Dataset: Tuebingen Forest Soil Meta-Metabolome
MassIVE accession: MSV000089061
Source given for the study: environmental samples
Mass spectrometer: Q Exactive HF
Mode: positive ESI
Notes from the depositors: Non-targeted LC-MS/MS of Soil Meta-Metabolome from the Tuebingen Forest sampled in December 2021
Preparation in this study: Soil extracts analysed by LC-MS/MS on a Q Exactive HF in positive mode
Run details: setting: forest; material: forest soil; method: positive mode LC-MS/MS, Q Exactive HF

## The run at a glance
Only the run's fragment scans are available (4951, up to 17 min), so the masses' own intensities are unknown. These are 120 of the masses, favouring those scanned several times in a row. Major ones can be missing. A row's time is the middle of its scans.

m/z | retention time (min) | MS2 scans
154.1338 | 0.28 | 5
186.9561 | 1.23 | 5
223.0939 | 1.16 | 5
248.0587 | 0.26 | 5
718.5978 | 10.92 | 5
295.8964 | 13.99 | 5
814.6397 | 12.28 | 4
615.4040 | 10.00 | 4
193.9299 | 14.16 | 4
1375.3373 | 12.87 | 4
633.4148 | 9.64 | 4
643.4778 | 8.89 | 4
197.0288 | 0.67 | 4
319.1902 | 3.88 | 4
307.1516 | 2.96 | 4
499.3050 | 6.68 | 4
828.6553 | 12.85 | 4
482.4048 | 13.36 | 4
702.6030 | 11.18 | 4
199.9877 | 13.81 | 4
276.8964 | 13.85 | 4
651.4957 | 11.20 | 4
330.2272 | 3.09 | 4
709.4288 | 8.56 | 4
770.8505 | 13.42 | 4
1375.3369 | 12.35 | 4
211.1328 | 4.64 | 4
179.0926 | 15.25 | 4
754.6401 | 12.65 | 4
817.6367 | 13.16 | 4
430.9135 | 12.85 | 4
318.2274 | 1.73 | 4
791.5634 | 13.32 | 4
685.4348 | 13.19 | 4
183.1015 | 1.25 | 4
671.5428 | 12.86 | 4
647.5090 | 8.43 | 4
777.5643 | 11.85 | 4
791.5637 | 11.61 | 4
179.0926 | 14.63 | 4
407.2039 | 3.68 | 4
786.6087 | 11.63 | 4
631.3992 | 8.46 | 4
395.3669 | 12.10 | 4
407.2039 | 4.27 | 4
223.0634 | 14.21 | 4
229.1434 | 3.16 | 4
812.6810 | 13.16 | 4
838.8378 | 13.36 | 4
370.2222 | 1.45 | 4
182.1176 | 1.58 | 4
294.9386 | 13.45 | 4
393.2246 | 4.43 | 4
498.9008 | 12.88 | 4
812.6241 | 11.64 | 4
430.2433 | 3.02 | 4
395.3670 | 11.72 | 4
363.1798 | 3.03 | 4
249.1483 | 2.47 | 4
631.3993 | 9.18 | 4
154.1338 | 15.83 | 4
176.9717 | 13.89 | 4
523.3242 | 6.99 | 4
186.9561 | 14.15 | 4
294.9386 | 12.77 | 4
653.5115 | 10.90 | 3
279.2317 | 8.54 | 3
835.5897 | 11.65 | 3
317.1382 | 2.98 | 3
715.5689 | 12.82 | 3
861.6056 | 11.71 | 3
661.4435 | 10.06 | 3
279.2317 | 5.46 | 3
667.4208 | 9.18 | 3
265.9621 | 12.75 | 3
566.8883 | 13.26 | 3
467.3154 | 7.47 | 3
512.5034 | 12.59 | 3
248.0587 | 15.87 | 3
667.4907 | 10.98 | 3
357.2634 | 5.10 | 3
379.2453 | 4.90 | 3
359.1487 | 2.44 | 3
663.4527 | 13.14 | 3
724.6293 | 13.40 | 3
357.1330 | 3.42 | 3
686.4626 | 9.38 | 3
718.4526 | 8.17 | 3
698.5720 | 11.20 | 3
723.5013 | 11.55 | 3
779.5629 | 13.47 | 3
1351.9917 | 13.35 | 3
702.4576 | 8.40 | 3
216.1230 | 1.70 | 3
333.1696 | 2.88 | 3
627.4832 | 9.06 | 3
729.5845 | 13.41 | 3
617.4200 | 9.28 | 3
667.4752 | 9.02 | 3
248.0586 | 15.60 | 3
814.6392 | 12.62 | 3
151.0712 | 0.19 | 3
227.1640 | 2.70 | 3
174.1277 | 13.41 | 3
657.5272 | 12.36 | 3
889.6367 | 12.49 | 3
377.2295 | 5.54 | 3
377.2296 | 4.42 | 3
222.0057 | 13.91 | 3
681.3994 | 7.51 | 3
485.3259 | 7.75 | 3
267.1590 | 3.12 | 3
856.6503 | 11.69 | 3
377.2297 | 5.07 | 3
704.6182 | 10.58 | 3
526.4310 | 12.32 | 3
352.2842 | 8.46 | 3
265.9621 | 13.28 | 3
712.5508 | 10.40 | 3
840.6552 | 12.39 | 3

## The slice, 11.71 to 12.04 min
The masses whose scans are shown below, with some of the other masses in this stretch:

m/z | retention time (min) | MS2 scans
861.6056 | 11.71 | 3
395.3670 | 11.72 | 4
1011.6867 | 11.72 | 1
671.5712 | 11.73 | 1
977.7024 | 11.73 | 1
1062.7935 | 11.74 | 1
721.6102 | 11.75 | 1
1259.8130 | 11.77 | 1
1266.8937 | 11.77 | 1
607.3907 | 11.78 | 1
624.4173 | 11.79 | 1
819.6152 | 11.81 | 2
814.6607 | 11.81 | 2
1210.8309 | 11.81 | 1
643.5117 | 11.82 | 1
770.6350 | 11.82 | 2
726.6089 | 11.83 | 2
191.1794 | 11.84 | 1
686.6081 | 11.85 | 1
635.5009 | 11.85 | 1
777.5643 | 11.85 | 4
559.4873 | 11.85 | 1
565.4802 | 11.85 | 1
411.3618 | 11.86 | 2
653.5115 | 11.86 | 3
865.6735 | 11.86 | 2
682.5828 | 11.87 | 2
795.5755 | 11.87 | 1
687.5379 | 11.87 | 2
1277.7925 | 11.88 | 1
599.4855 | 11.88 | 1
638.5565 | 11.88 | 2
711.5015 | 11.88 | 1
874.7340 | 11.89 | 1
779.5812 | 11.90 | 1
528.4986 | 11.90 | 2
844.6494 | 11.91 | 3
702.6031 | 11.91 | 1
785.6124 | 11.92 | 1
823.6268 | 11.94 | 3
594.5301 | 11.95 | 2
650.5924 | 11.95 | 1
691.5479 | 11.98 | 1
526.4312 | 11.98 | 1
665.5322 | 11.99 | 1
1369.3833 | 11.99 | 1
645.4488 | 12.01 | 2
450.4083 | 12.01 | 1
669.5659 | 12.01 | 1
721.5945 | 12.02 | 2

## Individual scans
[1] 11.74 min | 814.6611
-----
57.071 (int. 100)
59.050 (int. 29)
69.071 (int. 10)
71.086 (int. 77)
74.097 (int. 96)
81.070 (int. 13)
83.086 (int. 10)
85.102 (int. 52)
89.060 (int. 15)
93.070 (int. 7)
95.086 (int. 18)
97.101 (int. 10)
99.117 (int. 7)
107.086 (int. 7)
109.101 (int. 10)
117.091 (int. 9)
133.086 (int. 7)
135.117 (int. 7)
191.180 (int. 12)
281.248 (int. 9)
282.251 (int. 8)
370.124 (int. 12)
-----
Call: Best ion formula, uncertain: C43H92NO12+. This spectrum alone may not be enough to confirm it. Confidence 0.53.
Annotated peaks:
m/z 57.071 C4H9+
m/z 59.050 C3H7O+
m/z 69.071 C5H9+
m/z 71.086 C5H11+
m/z 81.070 C6H9+
m/z 83.086 C6H11+
m/z 85.102 C6H13+
m/z 93.070 C7H9+
m/z 95.086 C7H11+
m/z 97.101 C7H13+
m/z 99.117 C7H15+
m/z 107.086 C8H11+
m/z 109.101 C8H13+
m/z 117.091 C6H13O2+
m/z 191.180 C14H23+
m/z 281.248 C18H33O2+

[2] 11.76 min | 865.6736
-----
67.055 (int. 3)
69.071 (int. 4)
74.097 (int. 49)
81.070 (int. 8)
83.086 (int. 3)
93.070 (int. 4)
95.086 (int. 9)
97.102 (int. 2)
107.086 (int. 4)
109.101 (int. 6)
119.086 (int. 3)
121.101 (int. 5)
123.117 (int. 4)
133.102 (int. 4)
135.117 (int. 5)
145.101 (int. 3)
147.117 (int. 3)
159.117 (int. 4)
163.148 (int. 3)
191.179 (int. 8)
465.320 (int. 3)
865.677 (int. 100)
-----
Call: Low-mass fragments fit 163.148 C12H19+, 119.086 C9H11+, 109.101 C8H13+, 107.086 C8H11+, 97.102 C7H13+, 95.086 C7H11+, 93.070 C7H9+, 83.086 C6H11+, 81.070 C6H9+.

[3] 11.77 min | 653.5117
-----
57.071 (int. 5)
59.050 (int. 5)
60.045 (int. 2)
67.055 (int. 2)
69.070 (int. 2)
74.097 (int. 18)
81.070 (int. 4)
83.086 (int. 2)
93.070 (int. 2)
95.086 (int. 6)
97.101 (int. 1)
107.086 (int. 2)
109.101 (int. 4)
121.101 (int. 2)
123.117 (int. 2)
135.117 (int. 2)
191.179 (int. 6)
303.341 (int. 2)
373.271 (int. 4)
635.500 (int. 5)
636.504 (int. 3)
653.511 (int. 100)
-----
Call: Ion C37H69N2O7+, likely [M+H]+ of C37H68N2O7; structure open. This scan alone may not settle the call. Confidence 0.73.
Candidates for C37H68N2O7 [M+H]+, with the chance of each:
CC(C)CCCCCCCC=CCCC(=O)OC(CCCCCCCCCCCC(C)C)CC(=O)NCC(=O)NC(CO)C(=O)O: 0.23
CCCCCC=CCCCCCCCC(=O)OC(CCCCCCCC)CCCCCCCC(=O)NCC(=O)NC(CO)C(=O)O: 0.06
none of these: 0.71
Annotated peaks:
m/z 57.071 C4H9+
m/z 59.050 C3H7O+
m/z 60.045 C2H6NO+
m/z 67.055 C5H7+
m/z 69.070 C5H9+
m/z 74.097 C4H12N+
m/z 81.070 C6H9+
m/z 83.086 C6H11+
m/z 93.070 C7H9+
m/z 95.086 C7H11+
m/z 97.101 C7H13+
m/z 107.086 C8H11+
m/z 109.101 C8H13+
m/z 191.179 C14H23+
m/z 373.271 C19H37N2O5+
m/z 635.500 C37H67N2O6+
m/z 653.511 C37H69N2O7+ precursor

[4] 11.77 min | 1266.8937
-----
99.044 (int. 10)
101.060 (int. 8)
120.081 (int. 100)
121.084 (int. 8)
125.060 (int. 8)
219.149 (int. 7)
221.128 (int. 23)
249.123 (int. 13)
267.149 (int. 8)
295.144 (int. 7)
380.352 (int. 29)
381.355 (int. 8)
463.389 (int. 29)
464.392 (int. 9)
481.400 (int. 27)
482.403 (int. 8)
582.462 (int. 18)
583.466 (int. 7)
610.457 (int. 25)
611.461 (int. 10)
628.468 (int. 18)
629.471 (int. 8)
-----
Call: Low-mass fragments fit 125.060 C7H9O2+, 120.081 C8H10N+, 101.060 C5H9O2+, 99.044 C5H7O2+. Possible markers: 120.081 (phenylalanine immonium).

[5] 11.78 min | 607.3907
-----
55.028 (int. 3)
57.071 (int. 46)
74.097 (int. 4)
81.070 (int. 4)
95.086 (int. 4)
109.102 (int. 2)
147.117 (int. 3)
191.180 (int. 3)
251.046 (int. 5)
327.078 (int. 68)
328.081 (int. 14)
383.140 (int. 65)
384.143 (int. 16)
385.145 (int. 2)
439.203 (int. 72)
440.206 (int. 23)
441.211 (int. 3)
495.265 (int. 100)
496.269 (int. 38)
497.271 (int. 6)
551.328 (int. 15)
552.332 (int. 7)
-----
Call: Ion C38H56O4P+, likely [M+H]+ of C38H55O4P; structure open. Confidence 0.93. Likely class: Organic phosphoric acids and derivatives.
Candidates for C38H55O4P [M+H]+, with the chance of each:
CC(C)(C)c1ccc(OP(=O)(Oc2ccc(C(C)(C)C)cc2C(C)(C)C)Oc2ccc(C(C)(C)C)cc2C(C)(C)C)cc1 (in silico): 0.15
(2-tert-butylphenyl) bis(2,4-ditert-butylphenyl) phosphate, CC(C)(C)c1ccc(OP(=O)(Oc2ccccc2C(C)(C)C)Oc2ccc(C(C)(C)C)cc2C(C)(C)C)c(C(C)(C)C)c1: 0.14
none of these: 0.71
Annotated peaks:
m/z 57.071 C4H9+
m/z 81.070 C6H9+
m/z 95.086 C7H11+
m/z 251.046 C12H12O4P+
m/z 327.078 C18H16O4P+
m/z 383.140 C22H24O4P+
m/z 439.203 C26H32O4P+
m/z 495.265 C30H40O4P+
m/z 551.328 C34H48O4P+

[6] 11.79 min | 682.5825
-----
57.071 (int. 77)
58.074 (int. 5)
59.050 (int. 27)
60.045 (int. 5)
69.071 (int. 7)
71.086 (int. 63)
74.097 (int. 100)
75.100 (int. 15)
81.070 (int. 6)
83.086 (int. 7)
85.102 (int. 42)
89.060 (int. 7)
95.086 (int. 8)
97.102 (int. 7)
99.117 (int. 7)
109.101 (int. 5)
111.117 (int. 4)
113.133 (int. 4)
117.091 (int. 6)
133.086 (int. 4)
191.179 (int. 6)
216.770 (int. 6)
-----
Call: The ion is C37H80NO9+. Confidence 0.93. Likely class: Organooxygen compounds.
Annotated peaks:
m/z 57.071 C4H9+
m/z 59.050 C3H7O+
m/z 69.071 C5H9+
m/z 71.086 C5H11+
m/z 81.070 C6H9+
m/z 83.086 C6H11+
m/z 85.102 C6H13+
m/z 95.086 C7H11+
m/z 97.102 C7H13+
m/z 99.117 C7H15+
m/z 109.101 C8H13+
m/z 117.091 C6H13O2+
m/z 191.179 C14H23+

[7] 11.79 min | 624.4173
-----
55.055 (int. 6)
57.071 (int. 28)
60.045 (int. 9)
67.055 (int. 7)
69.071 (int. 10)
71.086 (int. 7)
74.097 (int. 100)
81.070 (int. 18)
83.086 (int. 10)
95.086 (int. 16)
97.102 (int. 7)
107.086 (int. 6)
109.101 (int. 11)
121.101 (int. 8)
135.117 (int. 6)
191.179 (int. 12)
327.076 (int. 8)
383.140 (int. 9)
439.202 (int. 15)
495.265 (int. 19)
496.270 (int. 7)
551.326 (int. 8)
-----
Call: Elutes with scan 5, and the two masses fit one molecule, C38H55O4P, as [M+H]+ there and [M+NH4]+ here. That would make the ion C38H59NO4P+.
Annotated peaks:
m/z 55.055 C4H7+
m/z 57.071 C4H9+
m/z 67.055 C5H7+
m/z 69.071 C5H9+
m/z 71.086 C5H11+
m/z 81.070 C6H9+
m/z 83.086 C6H11+
m/z 95.086 C7H11+
m/z 97.102 C7H13+
m/z 107.086 C8H11+
m/z 109.101 C8H13+
m/z 191.179 C14H23+
m/z 383.140 C22H24O4P+

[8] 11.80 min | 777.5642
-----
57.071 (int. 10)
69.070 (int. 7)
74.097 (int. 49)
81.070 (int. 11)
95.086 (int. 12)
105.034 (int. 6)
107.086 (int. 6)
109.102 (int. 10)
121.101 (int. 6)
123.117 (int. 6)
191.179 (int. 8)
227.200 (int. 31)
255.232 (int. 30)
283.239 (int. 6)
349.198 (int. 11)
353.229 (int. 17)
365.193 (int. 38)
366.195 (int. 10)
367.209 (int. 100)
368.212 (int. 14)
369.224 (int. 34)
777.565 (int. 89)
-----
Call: Low-mass fragments fit 109.102 C8H13+, 107.086 C8H11+, 95.086 C7H11+, 81.070 C6H9+.

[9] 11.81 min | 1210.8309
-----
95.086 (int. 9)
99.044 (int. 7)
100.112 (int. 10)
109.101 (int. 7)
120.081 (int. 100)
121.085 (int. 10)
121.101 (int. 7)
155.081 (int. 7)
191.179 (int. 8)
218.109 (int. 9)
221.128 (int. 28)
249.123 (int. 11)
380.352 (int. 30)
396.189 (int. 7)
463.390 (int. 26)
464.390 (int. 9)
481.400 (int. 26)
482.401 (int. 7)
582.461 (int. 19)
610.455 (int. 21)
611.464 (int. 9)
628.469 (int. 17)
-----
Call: Low-mass fragments fit 155.081 C7H11N2O2+, 120.081 C8H10N+, 109.101 C8H13+, 100.112 C6H14N+, 99.044 C5H7O2+, 95.086 C7H11+. Possible markers: 120.081 (phenylalanine immonium).

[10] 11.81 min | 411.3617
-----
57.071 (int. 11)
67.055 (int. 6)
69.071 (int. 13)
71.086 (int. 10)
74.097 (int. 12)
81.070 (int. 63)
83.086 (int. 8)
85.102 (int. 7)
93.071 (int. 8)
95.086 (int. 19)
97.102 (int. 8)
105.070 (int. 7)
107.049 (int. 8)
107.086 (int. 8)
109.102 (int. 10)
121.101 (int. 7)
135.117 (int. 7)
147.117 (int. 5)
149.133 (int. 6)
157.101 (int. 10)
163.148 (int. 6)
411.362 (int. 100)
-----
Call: The ion is C29H47O+. Confidence 1.00. Likely class: Steroids and steroid derivatives.
Annotated peaks:
m/z 57.071 C4H9+
m/z 67.055 C5H7+
m/z 69.071 C5H9+
m/z 71.086 C5H11+
m/z 81.070 C6H9+
m/z 83.086 C6H11+
m/z 85.102 C6H13+
m/z 93.071 C7H9+
m/z 95.086 C7H11+
m/z 97.102 C7H13+
m/z 105.070 C8H9+
m/z 107.049 C7H7O+
m/z 107.086 C8H11+
m/z 109.102 C8H13+
m/z 149.133 C11H17+
m/z 163.148 C12H19+
m/z 411.362 C29H47O+ precursor

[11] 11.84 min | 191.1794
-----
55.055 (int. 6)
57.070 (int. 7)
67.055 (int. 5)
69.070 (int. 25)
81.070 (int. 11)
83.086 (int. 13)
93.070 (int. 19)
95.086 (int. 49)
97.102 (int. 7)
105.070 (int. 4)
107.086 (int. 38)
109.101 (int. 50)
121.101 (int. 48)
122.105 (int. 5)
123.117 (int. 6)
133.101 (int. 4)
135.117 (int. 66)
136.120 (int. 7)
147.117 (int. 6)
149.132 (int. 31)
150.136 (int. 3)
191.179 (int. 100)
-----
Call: The ion is C14H23+. Confidence 1.00.
Annotated peaks:
m/z 55.055 C4H7+
m/z 57.070 C4H9+
m/z 67.055 C5H7+
m/z 69.070 C5H9+
m/z 81.070 C6H9+
m/z 83.086 C6H11+
m/z 93.070 C7H9+
m/z 95.086 C7H11+
m/z 97.102 C7H13+
m/z 105.070 C8H9+
m/z 107.086 C8H11+
m/z 109.101 C8H13+
m/z 149.132 C11H17+
m/z 191.179 C14H23+ precursor

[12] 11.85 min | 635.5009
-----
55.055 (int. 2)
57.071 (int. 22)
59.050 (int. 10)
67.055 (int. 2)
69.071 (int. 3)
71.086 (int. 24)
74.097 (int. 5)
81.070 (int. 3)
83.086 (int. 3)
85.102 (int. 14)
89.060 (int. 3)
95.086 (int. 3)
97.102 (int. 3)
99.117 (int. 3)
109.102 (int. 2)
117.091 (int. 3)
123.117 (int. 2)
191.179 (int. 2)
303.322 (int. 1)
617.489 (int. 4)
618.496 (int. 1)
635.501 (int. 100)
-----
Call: Appears at about the same time as scan 3, and the two masses fit one molecule, C37H68N2O7, as [M+H]+ there and [M+H-H2O]+ here. Going by this scan only: Low-mass fragments fit 117.091 C6H13O2+, 109.102 C8H13+, 99.117 C7H15+, 97.102 C7H13+, 95.086 C7H11+, 89.060 C4H9O2+, 85.102 C6H13+, 83.086 C6H11+, 81.070 C6H9+.

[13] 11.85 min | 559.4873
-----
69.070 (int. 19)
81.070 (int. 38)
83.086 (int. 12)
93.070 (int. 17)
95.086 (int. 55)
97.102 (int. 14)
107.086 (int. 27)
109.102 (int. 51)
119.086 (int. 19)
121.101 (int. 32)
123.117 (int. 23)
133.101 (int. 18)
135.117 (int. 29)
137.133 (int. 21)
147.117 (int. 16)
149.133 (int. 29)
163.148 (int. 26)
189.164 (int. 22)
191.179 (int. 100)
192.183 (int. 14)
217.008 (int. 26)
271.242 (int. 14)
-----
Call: Low-mass fragments fit 163.148 C12H19+, 149.133 C11H17+, 137.133 C10H17+, 119.086 C9H11+, 109.102 C8H13+, 107.086 C8H11+, 97.102 C7H13+, 95.086 C7H11+, 93.070 C7H9+, 83.086 C6H11+, 81.070 C6H9+.

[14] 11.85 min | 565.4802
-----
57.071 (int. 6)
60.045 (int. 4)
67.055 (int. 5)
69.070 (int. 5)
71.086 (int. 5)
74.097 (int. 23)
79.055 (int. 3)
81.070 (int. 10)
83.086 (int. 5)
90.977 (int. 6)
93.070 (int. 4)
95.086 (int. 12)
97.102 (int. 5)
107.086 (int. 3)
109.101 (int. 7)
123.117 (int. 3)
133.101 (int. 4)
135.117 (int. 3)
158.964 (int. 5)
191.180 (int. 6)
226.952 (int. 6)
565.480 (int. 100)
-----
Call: Low-mass fragments fit 109.101 C8H13+, 107.086 C8H11+, 97.102 C7H13+, 95.086 C7H11+, 93.070 C7H9+, 83.086 C6H11+, 79.055 C6H7+, 74.097 C4H12N+, 69.070 C5H9+.

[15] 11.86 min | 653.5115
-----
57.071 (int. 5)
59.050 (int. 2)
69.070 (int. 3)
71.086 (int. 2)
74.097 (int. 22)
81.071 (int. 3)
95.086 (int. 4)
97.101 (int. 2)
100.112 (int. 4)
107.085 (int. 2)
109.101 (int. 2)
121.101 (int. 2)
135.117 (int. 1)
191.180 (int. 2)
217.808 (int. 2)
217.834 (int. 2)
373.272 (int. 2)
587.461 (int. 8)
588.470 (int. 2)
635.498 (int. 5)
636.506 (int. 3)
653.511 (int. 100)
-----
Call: Low-mass fragments fit 109.101 C8H13+, 107.085 C8H11+, 100.112 C6H14N+, 97.101 C7H13+, 95.086 C7H11+, 71.086 C5H11+, 69.070 C5H9+.

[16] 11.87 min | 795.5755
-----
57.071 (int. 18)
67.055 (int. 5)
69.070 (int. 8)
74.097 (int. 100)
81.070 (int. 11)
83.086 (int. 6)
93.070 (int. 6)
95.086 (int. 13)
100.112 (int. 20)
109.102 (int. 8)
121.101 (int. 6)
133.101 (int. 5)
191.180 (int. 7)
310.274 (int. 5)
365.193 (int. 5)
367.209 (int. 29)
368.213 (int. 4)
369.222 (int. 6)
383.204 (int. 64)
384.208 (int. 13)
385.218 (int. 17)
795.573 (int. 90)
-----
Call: Low-mass fragments fit 109.102 C8H13+, 100.112 C6H14N+, 95.086 C7H11+, 93.070 C7H9+, 83.086 C6H11+, 81.070 C6H9+, 67.055 C5H7+.

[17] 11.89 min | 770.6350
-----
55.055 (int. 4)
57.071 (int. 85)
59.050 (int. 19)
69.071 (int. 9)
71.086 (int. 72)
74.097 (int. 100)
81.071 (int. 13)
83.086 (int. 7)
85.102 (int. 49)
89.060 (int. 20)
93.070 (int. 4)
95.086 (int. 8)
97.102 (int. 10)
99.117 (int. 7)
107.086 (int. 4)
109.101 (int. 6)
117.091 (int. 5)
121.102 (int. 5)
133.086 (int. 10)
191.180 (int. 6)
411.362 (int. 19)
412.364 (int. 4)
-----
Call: Best ion formula, uncertain: C41H88NO11+. Confidence 0.77.
Annotated peaks:
m/z 55.055 C4H7+
m/z 57.071 C4H9+
m/z 59.050 C3H7O+
m/z 69.071 C5H9+
m/z 71.086 C5H11+
m/z 81.071 C6H9+
m/z 83.086 C6H11+
m/z 85.102 C6H13+
m/z 93.070 C7H9+
m/z 95.086 C7H11+
m/z 97.102 C7H13+
m/z 99.117 C7H15+
m/z 107.086 C8H11+
m/z 109.101 C8H13+
m/z 117.091 C6H13O2+
m/z 191.180 C14H23+
m/z 411.362 C29H47O+

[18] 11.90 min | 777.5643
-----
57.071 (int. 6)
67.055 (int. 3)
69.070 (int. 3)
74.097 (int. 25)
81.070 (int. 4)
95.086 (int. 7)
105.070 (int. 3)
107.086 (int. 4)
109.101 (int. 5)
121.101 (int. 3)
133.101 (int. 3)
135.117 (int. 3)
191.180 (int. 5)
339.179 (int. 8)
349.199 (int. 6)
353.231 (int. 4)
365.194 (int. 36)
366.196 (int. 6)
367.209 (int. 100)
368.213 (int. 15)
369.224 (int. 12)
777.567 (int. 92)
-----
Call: Low-mass fragments fit 109.101 C8H13+, 95.086 C7H11+.

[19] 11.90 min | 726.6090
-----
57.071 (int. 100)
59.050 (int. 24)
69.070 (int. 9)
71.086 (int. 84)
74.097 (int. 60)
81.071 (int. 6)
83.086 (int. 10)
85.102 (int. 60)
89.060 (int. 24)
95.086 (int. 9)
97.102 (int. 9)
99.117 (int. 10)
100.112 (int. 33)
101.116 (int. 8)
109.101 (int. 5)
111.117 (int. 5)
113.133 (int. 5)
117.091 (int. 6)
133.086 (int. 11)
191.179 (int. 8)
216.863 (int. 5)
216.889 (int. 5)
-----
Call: Low-mass fragments fit 117.091 C6H13O2+, 113.133 C8H17+, 111.117 C8H15+, 109.101 C8H13+, 100.112 C6H14N+, 99.117 C7H15+, 97.102 C7H13+, 95.086 C7H11+, 89.060 C4H9O2+, 85.102 C6H13+, 83.086 C6H11+, 74.097 C4H12N+. Possible markers: 89.060 (polyethylene glycol unit).

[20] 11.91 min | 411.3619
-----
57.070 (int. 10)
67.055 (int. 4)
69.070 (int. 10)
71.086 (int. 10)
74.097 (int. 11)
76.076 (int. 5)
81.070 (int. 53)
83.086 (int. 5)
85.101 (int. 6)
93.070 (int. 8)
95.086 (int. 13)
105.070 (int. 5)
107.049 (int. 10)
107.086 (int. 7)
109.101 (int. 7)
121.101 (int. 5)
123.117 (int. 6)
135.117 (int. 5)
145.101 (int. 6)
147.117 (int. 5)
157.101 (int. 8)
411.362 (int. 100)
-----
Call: The ion is C29H47O+. Confidence 0.98. Likely class: Steroids and steroid derivatives.
Annotated peaks:
m/z 57.070 C4H9+
m/z 67.055 C5H7+
m/z 69.070 C5H9+
m/z 71.086 C5H11+
m/z 81.070 C6H9+
m/z 83.086 C6H11+
m/z 85.101 C6H13+
m/z 93.070 C7H9+
m/z 95.086 C7H11+
m/z 105.070 C8H9+
m/z 107.049 C7H7O+
m/z 107.086 C8H11+
m/z 109.101 C8H13+
m/z 411.362 C29H47O+ precursor

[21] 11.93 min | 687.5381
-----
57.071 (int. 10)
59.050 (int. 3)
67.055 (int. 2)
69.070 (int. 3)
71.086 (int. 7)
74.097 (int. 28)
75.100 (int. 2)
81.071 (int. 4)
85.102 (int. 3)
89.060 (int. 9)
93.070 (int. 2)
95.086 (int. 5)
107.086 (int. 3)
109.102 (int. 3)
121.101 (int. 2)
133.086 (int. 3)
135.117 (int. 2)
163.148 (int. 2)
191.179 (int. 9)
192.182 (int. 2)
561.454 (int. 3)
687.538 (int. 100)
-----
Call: Ion C37H76NaO9+, likely [M+Na]+ of C37H76O9; structure open. Another ion of the same compound would help confirm this. Confidence 0.87.
Annotated peaks:
m/z 57.071 C4H9+
m/z 59.050 C3H7O+
m/z 67.055 C5H7+
m/z 69.070 C5H9+
m/z 71.086 C5H11+
m/z 81.071 C6H9+
m/z 85.102 C6H13+
m/z 93.070 C7H9+
m/z 95.086 C7H11+
m/z 107.086 C8H11+
m/z 109.102 C8H13+
m/z 163.148 C12H19+
m/z 191.179 C14H23+
m/z 687.538 C37H76NaO9+ precursor

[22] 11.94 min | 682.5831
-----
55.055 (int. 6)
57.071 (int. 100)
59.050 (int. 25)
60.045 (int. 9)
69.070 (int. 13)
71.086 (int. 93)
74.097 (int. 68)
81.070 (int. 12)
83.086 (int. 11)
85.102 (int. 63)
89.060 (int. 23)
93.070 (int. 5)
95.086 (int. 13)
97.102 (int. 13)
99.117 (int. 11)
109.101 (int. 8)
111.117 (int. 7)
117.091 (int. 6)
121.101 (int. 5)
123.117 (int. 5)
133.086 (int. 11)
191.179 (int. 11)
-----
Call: Comes out with scan 21, and together they fit one molecule, C37H76O9, as [M+Na]+ there and [M+NH4]+ here. That would make the ion C37H80NO9+.
Annotated peaks:
m/z 55.055 C4H7+
m/z 57.071 C4H9+
m/z 59.050 C3H7O+
m/z 69.070 C5H9+
m/z 71.086 C5H11+
m/z 81.070 C6H9+
m/z 83.086 C6H11+
m/z 85.102 C6H13+
m/z 93.070 C7H9+
m/z 95.086 C7H11+
m/z 97.102 C7H13+
m/z 99.117 C7H15+
m/z 109.101 C8H13+
m/z 111.117 C8H15+
m/z 117.091 C6H13O2+
m/z 191.179 C14H23+

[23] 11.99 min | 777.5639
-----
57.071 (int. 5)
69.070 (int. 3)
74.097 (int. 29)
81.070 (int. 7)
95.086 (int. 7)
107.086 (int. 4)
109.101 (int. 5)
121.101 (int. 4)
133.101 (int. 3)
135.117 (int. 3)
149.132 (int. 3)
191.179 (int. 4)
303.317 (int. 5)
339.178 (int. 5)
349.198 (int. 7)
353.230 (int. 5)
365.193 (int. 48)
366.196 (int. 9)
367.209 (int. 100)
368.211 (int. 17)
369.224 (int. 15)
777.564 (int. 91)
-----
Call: Low-mass fragments fit 95.086 C7H11+, 81.070 C6H9+.

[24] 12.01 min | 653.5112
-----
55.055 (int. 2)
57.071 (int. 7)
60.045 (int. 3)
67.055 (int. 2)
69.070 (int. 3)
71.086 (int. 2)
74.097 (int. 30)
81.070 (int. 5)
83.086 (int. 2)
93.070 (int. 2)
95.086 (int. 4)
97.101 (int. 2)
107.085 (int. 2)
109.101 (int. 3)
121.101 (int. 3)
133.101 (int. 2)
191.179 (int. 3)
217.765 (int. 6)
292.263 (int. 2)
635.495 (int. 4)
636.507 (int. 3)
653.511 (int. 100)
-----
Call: Low-mass fragments fit 109.101 C8H13+, 107.085 C8H11+, 97.101 C7H13+, 95.086 C7H11+, 93.070 C7H9+, 83.086 C6H11+, 81.070 C6H9+, 71.086 C5H11+, 69.070 C5H9+, 67.055 C5H7+.

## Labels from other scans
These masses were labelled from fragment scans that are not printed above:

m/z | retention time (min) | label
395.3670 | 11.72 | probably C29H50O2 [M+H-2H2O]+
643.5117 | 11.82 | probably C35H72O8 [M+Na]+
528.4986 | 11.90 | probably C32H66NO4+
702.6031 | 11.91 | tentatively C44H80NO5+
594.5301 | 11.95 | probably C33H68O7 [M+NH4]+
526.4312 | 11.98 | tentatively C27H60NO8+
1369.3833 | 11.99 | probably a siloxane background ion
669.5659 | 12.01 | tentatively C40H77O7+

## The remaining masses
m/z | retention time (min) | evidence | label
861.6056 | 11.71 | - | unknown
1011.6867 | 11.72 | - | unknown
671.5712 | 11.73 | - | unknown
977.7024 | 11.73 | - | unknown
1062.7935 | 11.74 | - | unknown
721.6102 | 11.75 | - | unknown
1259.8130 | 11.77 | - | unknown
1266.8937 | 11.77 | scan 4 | unknown
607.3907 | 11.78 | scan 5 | probably C38H55O4P [M+H]+
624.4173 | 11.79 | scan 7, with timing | probably [M+NH4]+ of the molecule that gives 607.3907 (C38H55O4P)
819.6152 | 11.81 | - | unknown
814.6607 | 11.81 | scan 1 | tentatively C43H92NO12+
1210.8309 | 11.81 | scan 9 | unknown
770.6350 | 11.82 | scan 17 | tentatively C41H88NO11+
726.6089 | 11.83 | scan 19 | unknown
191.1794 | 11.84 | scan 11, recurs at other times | C14H23+ (perhaps background, or a peak's tail)
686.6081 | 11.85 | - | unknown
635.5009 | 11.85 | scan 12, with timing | probably [M+H-H2O]+ of the molecule that gives 653.5115 (C37H68N2O7)
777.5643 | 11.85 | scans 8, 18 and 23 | unknown
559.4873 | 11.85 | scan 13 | unknown
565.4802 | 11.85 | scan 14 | unknown
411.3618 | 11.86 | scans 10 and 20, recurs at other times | C29H47O+ (perhaps background, or a peak's tail)
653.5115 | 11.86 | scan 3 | probably C37H68N2O7 [M+H]+
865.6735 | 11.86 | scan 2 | unknown
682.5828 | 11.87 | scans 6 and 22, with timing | probably [M+NH4]+ of the molecule that gives 687.5379 (C37H76O9)
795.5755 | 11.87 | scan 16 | unknown
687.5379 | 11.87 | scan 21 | probably C37H76O9 [M+Na]+
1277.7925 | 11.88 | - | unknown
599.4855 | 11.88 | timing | probably [M+Na]+ of the molecule that gives 594.5301 (C33H68O7)
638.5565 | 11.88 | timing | probably [M+NH4]+ of the molecule that gives 643.5117 (C35H72O8)
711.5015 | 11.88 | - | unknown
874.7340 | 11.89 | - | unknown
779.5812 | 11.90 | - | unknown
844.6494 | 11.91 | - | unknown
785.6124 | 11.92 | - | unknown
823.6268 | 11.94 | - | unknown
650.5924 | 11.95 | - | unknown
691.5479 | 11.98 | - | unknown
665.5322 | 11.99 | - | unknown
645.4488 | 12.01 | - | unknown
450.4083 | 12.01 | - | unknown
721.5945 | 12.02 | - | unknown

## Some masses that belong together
- At 11.78 min, 2 masses probably come from one molecule, C38H55O4P: 607.3907 [M+H]+ and 624.4173 [M+NH4]+.
- At 11.82 min, 2 masses probably come from one molecule, C35H72O8: 643.5117 [M+Na]+ and 638.5565 [M+NH4]+.
- At 11.86 min, 2 masses probably come from one molecule, C37H68N2O7: 653.5115 [M+H]+ and 635.5009 [M+H-H2O]+.
- At 11.87 min, 2 masses probably come from one molecule, C37H76O9: 687.5379 [M+Na]+ and 682.5828 [M+NH4]+.
- At 11.95 min, 2 masses probably come from one molecule, C33H68O7: 594.5301 [M+NH4]+ and 599.4855 [M+Na]+.